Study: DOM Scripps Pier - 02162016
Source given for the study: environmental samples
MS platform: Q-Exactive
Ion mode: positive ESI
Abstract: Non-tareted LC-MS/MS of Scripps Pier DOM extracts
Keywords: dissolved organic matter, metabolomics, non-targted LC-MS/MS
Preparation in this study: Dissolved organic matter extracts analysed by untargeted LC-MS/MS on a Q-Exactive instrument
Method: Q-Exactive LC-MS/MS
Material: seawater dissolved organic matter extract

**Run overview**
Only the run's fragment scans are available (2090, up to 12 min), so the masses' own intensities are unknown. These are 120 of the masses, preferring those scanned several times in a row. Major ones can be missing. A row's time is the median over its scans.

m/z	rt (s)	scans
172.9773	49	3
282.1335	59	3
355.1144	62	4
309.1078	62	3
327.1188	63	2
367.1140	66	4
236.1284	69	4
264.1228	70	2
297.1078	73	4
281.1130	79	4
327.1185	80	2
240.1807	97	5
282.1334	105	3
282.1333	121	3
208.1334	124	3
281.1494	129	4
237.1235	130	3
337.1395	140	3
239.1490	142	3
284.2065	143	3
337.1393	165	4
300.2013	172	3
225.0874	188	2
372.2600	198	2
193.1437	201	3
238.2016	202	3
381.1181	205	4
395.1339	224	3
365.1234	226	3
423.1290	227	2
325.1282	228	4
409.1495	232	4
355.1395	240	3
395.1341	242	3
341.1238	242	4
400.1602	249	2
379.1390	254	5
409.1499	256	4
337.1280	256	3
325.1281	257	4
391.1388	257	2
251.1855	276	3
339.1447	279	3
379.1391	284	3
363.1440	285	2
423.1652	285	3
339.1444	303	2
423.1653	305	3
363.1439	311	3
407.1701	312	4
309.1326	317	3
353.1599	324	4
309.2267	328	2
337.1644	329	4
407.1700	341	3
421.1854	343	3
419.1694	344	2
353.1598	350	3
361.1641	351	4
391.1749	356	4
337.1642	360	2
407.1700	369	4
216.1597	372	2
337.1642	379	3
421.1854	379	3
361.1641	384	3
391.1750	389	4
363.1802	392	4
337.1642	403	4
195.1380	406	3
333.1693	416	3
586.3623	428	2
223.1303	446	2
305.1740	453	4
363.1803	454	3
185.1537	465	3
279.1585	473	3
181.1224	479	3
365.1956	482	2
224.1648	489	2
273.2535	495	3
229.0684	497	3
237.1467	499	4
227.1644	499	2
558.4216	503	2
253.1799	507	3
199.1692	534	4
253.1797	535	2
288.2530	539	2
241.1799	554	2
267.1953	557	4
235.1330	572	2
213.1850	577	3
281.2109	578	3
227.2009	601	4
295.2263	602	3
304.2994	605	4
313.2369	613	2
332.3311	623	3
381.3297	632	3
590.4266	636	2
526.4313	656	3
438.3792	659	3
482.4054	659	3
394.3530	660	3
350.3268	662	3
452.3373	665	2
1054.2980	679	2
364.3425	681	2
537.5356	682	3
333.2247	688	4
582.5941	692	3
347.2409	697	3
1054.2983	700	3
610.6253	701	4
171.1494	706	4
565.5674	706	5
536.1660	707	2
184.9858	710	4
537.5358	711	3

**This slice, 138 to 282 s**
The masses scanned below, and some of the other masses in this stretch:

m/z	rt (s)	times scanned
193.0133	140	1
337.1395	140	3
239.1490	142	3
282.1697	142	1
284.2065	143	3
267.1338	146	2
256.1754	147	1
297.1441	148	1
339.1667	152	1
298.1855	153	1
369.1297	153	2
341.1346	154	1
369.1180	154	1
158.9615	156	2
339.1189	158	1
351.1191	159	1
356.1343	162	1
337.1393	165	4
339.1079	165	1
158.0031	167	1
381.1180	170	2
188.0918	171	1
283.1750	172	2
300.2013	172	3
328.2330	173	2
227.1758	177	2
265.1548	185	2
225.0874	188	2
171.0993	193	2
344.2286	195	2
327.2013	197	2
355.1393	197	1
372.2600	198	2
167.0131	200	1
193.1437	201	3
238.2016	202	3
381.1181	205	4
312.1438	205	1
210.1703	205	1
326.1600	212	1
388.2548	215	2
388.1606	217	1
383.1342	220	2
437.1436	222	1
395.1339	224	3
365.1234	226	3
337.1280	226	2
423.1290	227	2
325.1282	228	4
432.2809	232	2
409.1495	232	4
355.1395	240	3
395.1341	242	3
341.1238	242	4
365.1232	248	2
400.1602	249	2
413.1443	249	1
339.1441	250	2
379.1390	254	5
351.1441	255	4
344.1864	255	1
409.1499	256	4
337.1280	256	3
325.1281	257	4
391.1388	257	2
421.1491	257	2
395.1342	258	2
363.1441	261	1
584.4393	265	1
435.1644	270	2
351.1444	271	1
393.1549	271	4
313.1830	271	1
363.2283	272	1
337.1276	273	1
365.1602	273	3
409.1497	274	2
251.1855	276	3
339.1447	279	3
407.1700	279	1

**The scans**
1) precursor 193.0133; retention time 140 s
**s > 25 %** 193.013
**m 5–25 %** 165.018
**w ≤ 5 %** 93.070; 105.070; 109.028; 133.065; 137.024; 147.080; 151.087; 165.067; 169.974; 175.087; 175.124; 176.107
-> Ion C9H5O5+, likely [M+H]+ of C9H4O5; structure open.
Peak assignments: 109.028 = C6H5O2+ loss of C3O3; 137.024 = C7H5O3+ loss of C2O2; 165.018 = C8H5O4+ loss of CO; 193.013 = precursor

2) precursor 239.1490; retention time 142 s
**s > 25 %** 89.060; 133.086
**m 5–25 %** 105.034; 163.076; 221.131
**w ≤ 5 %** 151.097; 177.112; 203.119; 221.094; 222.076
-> [M+H]+ of C10H22O6, probably pentaethylene glycol, OCCOCCOCCOCCOCCO. Likely class: Organooxygen compounds.
Candidates for C10H22O6 [M+H]+, with the chance of each: pentaethylene glycol, OCCOCCOCCOCCOCCO: 0.82; other: 0.18
Peak assignments: 89.060 = C4H9O2+ loss of C6H14O4; 105.034 = C7H5O+; 133.086 = C6H13O3+ loss of C4H10O3; 177.112 = C8H17O4+ loss of C2H6O2

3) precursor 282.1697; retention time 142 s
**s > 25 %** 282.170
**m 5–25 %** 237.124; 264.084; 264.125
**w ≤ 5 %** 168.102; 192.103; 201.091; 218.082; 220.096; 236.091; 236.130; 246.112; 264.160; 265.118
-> Tentative composition C15H24NO4+.

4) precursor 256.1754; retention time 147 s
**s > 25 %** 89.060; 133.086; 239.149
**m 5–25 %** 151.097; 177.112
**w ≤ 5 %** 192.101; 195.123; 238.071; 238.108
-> Elutes with scan 2, and the two masses fit one molecule, C10H22O6, as [M+H]+ there and [M+NH4]+ here. pentaethylene glycol, OCCOCCOCCOCCOCCO; C10H22O6, [M+NH4]+. No standard was run. Likely class: Organooxygen compounds.
Candidates for C10H22O6 [M+NH4]+, with the chance of each: pentaethylene glycol, OCCOCCOCCOCCOCCO: 0.91; other: 0.09
Peak assignments: 89.060 = C4H9O2+; 133.086 = C6H13O3+; 151.097 = C6H15O4+ loss of C4H11NO2; 177.112 = C8H17O4+; 195.123 = C8H19O5+ loss of C2H7NO; 239.149 = C10H23O6+ loss of NH3

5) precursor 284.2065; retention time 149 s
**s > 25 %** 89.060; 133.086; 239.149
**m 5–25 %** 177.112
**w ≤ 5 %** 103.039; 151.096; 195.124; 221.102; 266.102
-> [M+NH4]+ of C12H26O6; best candidate, uncertain: 3,6,9,12,15-Pentaoxaheptadecan-1-ol, CCOCCOCCOCCOCCOCCO. Likely class: Organooxygen compounds.
Candidates for C12H26O6 [M+NH4]+, with the chance of each: 3,6,9,12,15-Pentaoxaheptadecan-1-ol, CCOCCOCCOCCOCCOCCO: 0.54; other: 0.46
Peak assignments: 89.060 = C4H9O2+; 103.039 = C4H7O3+; 133.086 = C6H13O3+; 239.149 = C10H23O6+ loss of C2H7N

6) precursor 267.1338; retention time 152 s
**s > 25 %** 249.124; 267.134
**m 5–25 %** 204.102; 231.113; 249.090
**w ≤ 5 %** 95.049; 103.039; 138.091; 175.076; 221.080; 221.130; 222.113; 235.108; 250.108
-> Composition C13H19N2O4+; not identified further. A better scan would help confirm this.
Peak assignments: 95.049 = C6H7O+ loss of C7H12N2O3; 103.039 = C4H7O3+ loss of C9H12N2O; 138.091 = C8H12NO+ loss of C5H7NO3; 175.076 = C11H11O2+ loss of C2H8N2O2; 204.102 = C12H14NO2+ loss of CH5NO2; 222.113 = C12H16NO3+ loss of CH3NO; 231.113 = C13H15N2O2+ loss of 2 H2O; 235.108 = C12H15N2O3+ loss of CH4O; 249.124 = C13H17N2O3+ loss of H2O; 250.108 = C13H16NO4+ loss of NH3; 267.134 = precursor

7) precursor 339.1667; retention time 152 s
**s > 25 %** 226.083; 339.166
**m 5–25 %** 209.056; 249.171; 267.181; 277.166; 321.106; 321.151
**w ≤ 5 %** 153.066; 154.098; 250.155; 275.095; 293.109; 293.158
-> Tentative composition C15H23N4O5+. A better scan would help confirm this.
Peak assignments: 153.066 = C7H9N2O2+ loss of C8H14N2O3; 154.098 = C7H12N3O+ loss of C8H11NO4; 209.056 = C9H9N2O4+ loss of C6H14N2O; 226.083 = C9H12N3O4+ loss of C6H11NO; 249.171 = C13H21N4O+ loss of C2H2O4; 250.155 = C13H20N3O2+ loss of C2H3NO3; 267.181 = C13H23N4O2+ loss of C2O3; 277.166 = C14H21N4O2+ loss of CH2O3; 339.166 = precursor

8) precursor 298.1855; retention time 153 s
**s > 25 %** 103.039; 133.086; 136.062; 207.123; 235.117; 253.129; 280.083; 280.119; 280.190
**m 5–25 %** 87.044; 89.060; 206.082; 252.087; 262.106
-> Ion C12H28NO7+, likely [M+NH4]+ of C12H24O7; structure open.
Candidates for C12H24O7 [M+NH4]+, with the chance of each: CCOC(=O)COCCOCCOCCOCCO: 0.26; other: 0.74
Peak assignments: 87.044 = C4H7O2+; 89.060 = C4H9O2+; 103.039 = C4H7O3+; 133.086 = C6H13O3+ loss of C6H15NO4; 207.123 = C9H19O5+ loss of C3H9NO2; 253.129 = C10H21O7+ loss of C2H7N

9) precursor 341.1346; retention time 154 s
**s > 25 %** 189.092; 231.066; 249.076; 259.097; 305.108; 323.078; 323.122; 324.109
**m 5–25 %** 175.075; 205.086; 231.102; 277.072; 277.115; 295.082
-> Losses from the precursor: NH3 to 324.109.

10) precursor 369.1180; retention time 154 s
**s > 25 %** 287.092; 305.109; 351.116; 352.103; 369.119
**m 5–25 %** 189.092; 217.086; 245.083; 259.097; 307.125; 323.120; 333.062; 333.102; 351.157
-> Tentative composition C17H21O9+. A better scan would help confirm this.

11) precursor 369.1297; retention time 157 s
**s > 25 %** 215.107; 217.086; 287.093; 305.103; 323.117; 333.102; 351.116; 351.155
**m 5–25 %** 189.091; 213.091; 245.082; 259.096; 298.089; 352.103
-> Losses from the precursor: NH3 to 352.103.

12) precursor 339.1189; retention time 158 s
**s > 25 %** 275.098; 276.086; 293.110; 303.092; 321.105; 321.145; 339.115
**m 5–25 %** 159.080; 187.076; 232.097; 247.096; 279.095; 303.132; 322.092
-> Losses from the precursor: NH3 to 322.092.

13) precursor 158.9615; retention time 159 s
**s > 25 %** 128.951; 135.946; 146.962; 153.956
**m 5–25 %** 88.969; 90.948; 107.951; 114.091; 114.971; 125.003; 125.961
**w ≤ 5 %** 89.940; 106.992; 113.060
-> Reads as salt cluster ion.

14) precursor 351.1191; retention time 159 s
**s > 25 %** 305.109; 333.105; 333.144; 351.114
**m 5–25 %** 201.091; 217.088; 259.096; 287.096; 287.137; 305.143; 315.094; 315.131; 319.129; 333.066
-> No annotation.

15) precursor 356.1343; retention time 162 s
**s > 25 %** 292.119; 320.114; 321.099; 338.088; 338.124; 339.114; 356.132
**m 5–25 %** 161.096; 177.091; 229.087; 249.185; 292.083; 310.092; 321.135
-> Losses from the precursor: H2O to 338.124, 2 H2O to 320.114, C2H6O to 310.092, CH2O2 + H2O to 292.119.

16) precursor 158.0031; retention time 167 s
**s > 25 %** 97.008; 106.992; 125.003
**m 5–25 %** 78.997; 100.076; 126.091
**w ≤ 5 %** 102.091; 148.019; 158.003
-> Not annotated.

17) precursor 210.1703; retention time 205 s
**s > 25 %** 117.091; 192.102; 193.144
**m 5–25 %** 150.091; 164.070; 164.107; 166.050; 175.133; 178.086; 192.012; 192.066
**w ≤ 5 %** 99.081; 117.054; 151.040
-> Ion C9H24NO4+, likely [M+NH4]+ of C9H20O4; structure open. Likely class: Organooxygen compounds. A better scan would help confirm this.
Peak assignments: 99.081 = C6H11O+; 117.091 = C6H13O2+; 175.133 = C9H19O3+ loss of H2O + NH3; 193.144 = C9H21O4+ loss of NH3

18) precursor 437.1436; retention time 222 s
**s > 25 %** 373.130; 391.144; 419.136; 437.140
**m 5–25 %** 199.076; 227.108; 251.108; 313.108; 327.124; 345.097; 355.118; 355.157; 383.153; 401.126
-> Unassigned.

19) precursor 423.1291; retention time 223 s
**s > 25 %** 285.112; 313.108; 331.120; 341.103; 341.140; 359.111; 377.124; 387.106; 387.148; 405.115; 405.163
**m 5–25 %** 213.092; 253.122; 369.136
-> Tentative composition C20H23O10+. A better scan would help confirm this.
Peak assignments: 213.092 = C14H13O2+; 253.122 = C17H17O2+ loss of C3H6O8; 285.112 = C17H17O4+ loss of C3H6O6; 313.108 = C18H17O5+ loss of C2H6O5; 331.120 = C18H19O6+ loss of C2H4O4; 341.103 = C19H17O6+; 359.111 = C19H19O7+ loss of CH2O2 + H2O; 377.124 = C19H21O8+ loss of CH2O2; 387.106 = C20H19O8+ loss of 2 H2O

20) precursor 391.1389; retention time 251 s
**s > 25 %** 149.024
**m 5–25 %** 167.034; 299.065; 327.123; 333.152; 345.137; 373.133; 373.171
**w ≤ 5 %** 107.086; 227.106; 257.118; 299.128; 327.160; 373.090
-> Tentative composition C20H23O8+. Another ion of the same compound would help confirm this.
Peak assignments: 149.024 = C8H5O3+; 167.034 = C8H7O4+; 327.123 = C19H19O5+ loss of CH2O2 + H2O

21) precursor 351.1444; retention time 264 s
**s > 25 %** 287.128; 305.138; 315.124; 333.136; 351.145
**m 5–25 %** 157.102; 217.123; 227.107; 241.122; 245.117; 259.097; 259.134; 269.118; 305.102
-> Ion C18H23O7+, likely [M+H]+ of C18H22O7; structure open.
Peak assignments: 157.102 = C12H13+ loss of C6H10O7; 217.123 = C14H17O2+ loss of C4H6O5; 227.107 = C15H15O2+ loss of C3H8O5; 241.122 = C16H17O2+ loss of C2H6O5; 245.117 = C15H17O3+ loss of C3H6O4; 259.097 = C15H15O4+ loss of C3H8O3; 259.134 = C16H19O3+ loss of C2H4O4; 269.118 = C17H17O3+; 287.128 = C17H19O4+ loss of CH2O2 + H2O; 305.102 = C16H17O6+ loss of C2H6O; 305.138 = C17H21O5+ loss of CH2O2; 315.124 = C18H19O5+ loss of 2 H2O; 351.145 = precursor

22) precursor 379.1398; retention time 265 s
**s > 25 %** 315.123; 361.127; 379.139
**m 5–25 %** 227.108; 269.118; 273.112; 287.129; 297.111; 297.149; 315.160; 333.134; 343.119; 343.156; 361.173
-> Composition C19H23O8+; not identified further.
Peak assignments: 227.108 = C15H15O2+ loss of C4H8O6; 269.118 = C17H17O3+ loss of C2H6O5; 273.112 = C16H17O4+ loss of C3H6O4; 287.129 = C17H19O4+ loss of C2H4O4; 297.111 = C18H17O4+; 315.123 = C18H19O5+ loss of CH2O2 + H2O; 333.134 = C18H21O6+ loss of CH2O2; 343.119 = C19H19O6+ loss of 2 H2O; 379.139 = precursor

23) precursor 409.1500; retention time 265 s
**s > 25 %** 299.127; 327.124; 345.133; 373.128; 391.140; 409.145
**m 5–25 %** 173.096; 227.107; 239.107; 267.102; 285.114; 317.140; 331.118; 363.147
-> Losses from the precursor: H2O to 391.140, 2 H2O to 373.128, CH2O2 + H2O to 345.133. Tentative formulas, best first: C20H25O9+ 0.89. If right, neutral C20H24O9, [M+H]+. Under C20H25O9+: fragment formulas: 391.140 C20H23O8+, 373.128 C20H21O7+, 345.133 C19H21O6+, 331.118 C18H19O6+, 327.124 C19H19O5+, 317.140 C18H21O5+, 285.114 C17H17O4+, 267.102 C17H15O3+, 239.107 C16H15O2+, 227.107 C15H15O2+, 173.096 C12H13O+. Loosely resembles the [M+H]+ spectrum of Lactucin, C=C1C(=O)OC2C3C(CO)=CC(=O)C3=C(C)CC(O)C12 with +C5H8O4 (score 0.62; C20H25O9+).

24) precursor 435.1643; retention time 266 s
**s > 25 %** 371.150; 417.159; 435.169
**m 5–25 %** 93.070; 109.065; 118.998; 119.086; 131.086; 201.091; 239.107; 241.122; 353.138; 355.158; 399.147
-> Small ions: 131.086 C10H11+, 119.086 C9H11+, 109.065 C7H9O+, 93.070 C7H9+.

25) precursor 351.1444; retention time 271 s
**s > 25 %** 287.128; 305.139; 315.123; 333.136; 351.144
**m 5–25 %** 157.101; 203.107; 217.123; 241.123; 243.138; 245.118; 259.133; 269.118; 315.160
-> Ion C18H23O7+, likely [M+H]+ of C18H22O7; structure open.
Peak assignments: 157.101 = C12H13+ loss of C6H10O7; 203.107 = C13H15O2+ loss of C5H8O5; 217.123 = C14H17O2+ loss of C4H6O5; 241.123 = C16H17O2+ loss of C2H6O5; 243.138 = C16H19O2+ loss of C2H4O5; 245.118 = C15H17O3+ loss of C3H6O4; 259.133 = C16H19O3+ loss of C2H4O4; 269.118 = C17H17O3+; 287.128 = C17H19O4+ loss of CH2O2 + H2O; 305.139 = C17H21O5+ loss of CH2O2; 315.123 = C18H19O5+ loss of 2 H2O; 351.144 = precursor

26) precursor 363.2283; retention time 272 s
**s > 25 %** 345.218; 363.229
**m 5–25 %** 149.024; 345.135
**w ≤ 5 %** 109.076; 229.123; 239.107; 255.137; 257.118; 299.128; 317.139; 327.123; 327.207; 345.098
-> Tentative composition C20H31N2O4+.
Peak assignments: 109.076 = C6H9N2+; 149.024 = C8H5O3+; 229.123 = C15H17O2+ loss of C5H14N2O2; 255.137 = C17H19O2+; 327.207 = C20H27N2O2+ loss of 2 H2O; 345.218 = C20H29N2O3+ loss of H2O; 363.229 = precursor

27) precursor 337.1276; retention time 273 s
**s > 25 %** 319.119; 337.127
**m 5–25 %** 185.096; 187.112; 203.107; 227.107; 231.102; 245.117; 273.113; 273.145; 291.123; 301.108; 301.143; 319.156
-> Composition C17H21O7+; not identified further.
Peak assignments: 185.096 = C13H13O+ loss of C4H8O6; 187.112 = C13H15O+ loss of C4H6O6; 203.107 = C13H15O2+ loss of C4H6O5; 227.107 = C15H15O2+ loss of C2H6O5; 231.102 = C14H15O3+ loss of C3H6O4; 245.117 = C15H17O3+ loss of C2H4O4; 273.113 = C16H17O4+ loss of CH2O2 + H2O; 291.123 = C16H19O5+ loss of CH2O2; 301.108 = C17H17O5+ loss of 2 H2O; 319.119 = C17H19O6+ loss of H2O; 337.127 = precursor

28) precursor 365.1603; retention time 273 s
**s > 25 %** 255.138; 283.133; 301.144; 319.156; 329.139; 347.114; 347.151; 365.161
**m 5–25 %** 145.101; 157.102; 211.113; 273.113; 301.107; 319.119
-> Ion C19H25O7+, likely [M+H]+ of C19H24O7; structure open.
Peak assignments: 145.101 = C11H13+; 157.102 = C12H13+; 211.113 = C15H15O+ loss of C4H10O6; 255.138 = C17H19O2+ loss of C2H6O5; 273.113 = C16H17O4+ loss of C3H8O3; 283.133 = C18H19O3+; 301.107 = C17H17O5+; 301.144 = C18H21O4+ loss of CH2O2 + H2O; 319.119 = C17H19O6+ loss of C2H6O; 319.156 = C18H23O5+ loss of CH2O2; 329.139 = C19H21O5+ loss of 2 H2O; 365.161 = precursor

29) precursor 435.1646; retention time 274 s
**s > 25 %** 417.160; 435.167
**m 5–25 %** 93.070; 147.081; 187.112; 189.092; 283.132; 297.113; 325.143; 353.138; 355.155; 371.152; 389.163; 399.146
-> Tentative composition C22H27O9+.
Peak assignments: 93.070 = C7H9+; 147.081 = C10H11O+; 187.112 = C13H15O+; 189.092 = C12H13O2+; 283.132 = C18H19O3+ loss of C4H8O6; 297.113 = C18H17O4+ loss of C4H10O5; 325.143 = C20H21O4+ loss of C2H6O5; 353.138 = C21H21O5+; 355.155 = C21H23O5+ loss of CH4O4; 399.146 = C22H23O7+ loss of 2 H2O; 435.167 = precursor

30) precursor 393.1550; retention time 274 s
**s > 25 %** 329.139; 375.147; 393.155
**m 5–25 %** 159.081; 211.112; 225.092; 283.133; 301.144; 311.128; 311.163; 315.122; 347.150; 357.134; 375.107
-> Ion C20H25O8+, likely [M+H]+ of C20H24O8; structure open.
Peak assignments: 159.081 = C11H11O+; 211.112 = C15H15O+ loss of C5H10O7; 225.092 = C15H13O2+ loss of C5H12O6; 283.133 = C18H19O3+ loss of C2H6O5; 301.144 = C18H21O4+ loss of C2H4O4; 311.128 = C19H19O4+; 315.122 = C18H19O5+ loss of C2H6O3; 329.139 = C19H21O5+ loss of CH2O2 + H2O; 347.150 = C19H23O6+ loss of CH2O2; 357.134 = C20H21O6+ loss of 2 H2O; 393.155 = precursor

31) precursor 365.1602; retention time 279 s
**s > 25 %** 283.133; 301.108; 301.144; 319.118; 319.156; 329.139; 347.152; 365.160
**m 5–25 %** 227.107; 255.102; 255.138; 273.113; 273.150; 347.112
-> Ion C19H25O7+, likely [M+H]+ of C19H24O7; structure open.
Peak assignments: 227.107 = C15H15O2+ loss of C4H10O5; 255.102 = C16H15O3+; 255.138 = C17H19O2+ loss of C2H6O5; 273.113 = C16H17O4+ loss of C3H8O3; 273.150 = C17H21O3+ loss of C2H4O4; 283.133 = C18H19O3+; 301.108 = C17H17O5+; 301.144 = C18H21O4+ loss of CH2O2 + H2O; 319.118 = C17H19O6+ loss of C2H6O; 319.156 = C18H23O5+ loss of CH2O2; 329.139 = C19H21O5+ loss of 2 H2O; 365.160 = precursor

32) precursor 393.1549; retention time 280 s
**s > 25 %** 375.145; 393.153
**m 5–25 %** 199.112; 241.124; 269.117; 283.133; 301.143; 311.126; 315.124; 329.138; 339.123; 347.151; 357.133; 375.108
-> Ion C20H25O8+, likely [M+H]+ of C20H24O8; structure open.
Peak assignments: 199.112 = C14H15O+ loss of C6H10O7; 241.124 = C16H17O2+ loss of C4H8O6; 269.117 = C17H17O3+ loss of C3H8O5; 283.133 = C18H19O3+ loss of C2H6O5; 301.143 = C18H21O4+ loss of C2H4O4; 315.124 = C18H19O5+ loss of C2H6O3; 329.138 = C19H21O5+ loss of CH2O2 + H2O; 339.123 = C20H19O5+ loss of 3 H2O; 347.151 = C19H23O6+ loss of CH2O2; 357.133 = C20H21O6+ loss of 2 H2O; 375.145 = C20H23O7+ loss of H2O; 393.153 = precursor

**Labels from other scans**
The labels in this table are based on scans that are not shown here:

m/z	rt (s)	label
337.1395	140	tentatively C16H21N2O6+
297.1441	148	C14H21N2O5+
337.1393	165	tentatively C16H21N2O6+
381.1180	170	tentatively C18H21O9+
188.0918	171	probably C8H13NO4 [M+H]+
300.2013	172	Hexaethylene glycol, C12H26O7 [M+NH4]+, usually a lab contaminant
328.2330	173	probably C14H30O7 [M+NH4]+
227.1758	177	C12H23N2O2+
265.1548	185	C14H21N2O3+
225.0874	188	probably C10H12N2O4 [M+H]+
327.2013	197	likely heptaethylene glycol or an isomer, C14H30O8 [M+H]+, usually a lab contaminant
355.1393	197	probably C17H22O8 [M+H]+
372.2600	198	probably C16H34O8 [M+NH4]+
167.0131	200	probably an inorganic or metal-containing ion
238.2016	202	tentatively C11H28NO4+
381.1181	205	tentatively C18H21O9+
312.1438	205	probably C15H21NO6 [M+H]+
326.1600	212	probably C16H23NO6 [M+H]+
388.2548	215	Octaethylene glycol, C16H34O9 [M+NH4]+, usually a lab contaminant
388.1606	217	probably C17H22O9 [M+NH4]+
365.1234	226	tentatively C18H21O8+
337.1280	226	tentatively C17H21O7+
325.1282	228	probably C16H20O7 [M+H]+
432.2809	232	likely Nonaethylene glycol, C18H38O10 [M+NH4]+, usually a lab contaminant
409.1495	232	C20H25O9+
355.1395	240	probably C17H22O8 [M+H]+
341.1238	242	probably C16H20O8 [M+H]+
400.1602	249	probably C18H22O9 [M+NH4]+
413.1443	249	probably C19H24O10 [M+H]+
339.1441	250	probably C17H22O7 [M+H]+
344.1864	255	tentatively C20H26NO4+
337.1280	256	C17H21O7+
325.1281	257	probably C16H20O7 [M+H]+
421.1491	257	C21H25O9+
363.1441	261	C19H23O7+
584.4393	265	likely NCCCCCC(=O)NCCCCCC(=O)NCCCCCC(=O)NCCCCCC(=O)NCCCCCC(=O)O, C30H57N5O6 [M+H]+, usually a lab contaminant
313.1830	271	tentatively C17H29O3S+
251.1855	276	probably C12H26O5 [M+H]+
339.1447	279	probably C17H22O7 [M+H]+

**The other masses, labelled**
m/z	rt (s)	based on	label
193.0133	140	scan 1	probably C9H4O5 [M+H]+
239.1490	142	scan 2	likely pentaethylene glycol, C10H22O6 [M+H]+, usually a lab contaminant
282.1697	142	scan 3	tentatively C15H24NO4+
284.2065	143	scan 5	tentatively 3,6,9,12,15-Pentaoxaheptadecan-1-ol, C12H26O6 [M+NH4]+, usually a lab contaminant
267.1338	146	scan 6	probably C13H19N2O4+
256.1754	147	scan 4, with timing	probably [M+NH4]+ of the molecule that gives 239.1490 (likely pentaethylene glycol), usually a lab contaminant
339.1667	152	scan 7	tentatively C15H23N4O5+
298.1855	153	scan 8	probably C12H24O7 [M+NH4]+
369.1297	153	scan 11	unknown
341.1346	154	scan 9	unknown
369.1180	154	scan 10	tentatively C17H21O9+
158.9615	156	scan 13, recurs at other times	probably a salt cluster ion (perhaps background, or a peak's tail)
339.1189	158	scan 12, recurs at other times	unknown (perhaps background, or a peak's tail)
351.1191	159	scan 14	unknown
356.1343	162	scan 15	unknown
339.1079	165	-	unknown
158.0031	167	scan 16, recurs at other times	unknown (perhaps background, or a peak's tail)
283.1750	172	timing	probably [M+H]+ of the molecule that gives 300.2013 (Hexaethylene glycol), usually a lab contaminant
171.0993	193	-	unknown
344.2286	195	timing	probably [M+NH4]+ of the molecule that gives 327.2013 (likely heptaethylene glycol or an isomer), usually a lab contaminant
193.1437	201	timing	probably [M+H]+ of the molecule that gives 210.1703 (C9H20O4)
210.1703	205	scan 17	probably C9H20O4 [M+NH4]+
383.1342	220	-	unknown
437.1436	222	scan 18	unknown
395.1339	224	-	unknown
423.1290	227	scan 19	tentatively C20H23O10+
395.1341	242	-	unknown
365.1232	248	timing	probably [M+H-H2O]+ of the molecule that gives 400.1602 (C18H22O9)
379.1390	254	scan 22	C19H23O8+
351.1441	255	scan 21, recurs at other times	probably C18H22O7 [M+H]+ (perhaps background, or a peak's tail)
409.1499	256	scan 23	unknown
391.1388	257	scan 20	tentatively C20H23O8+
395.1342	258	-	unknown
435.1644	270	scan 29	tentatively C22H27O9+
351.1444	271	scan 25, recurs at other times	probably C18H22O7 [M+H]+ (perhaps background, or a peak's tail)
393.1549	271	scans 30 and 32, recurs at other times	probably C20H24O8 [M+H]+ (perhaps background, or a peak's tail)
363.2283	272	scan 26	tentatively C20H31N2O4+
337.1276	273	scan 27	C17H21O7+
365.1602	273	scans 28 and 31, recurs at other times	probably C19H24O7 [M+H]+ (perhaps background, or a peak's tail)
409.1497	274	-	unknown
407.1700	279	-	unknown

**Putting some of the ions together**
- At 142 s, 2 masses probably come from one molecule, likely pentaethylene glycol (C10H22O6), usually a lab contaminant: 239.1490 [M+H]+ and 256.1754 [M+NH4]+.
- At 172 s, 2 masses probably come from one molecule, Hexaethylene glycol (C12H26O7), usually a lab contaminant: 300.2013 [M+NH4]+ and 283.1750 [M+H]+.
- At 197 s, 2 masses probably come from one molecule, likely heptaethylene glycol or an isomer (C14H30O8), usually a lab contaminant: 327.2013 [M+H]+ and 344.2286 [M+NH4]+.
- At 205 s, 2 masses probably come from one molecule, C9H20O4: 210.1703 [M+NH4]+ and 193.1437 [M+H]+.
- At 249 s, 2 masses probably come from one molecule, C18H22O9: 400.1602 [M+NH4]+ and 365.1232 [M+H-H2O]+.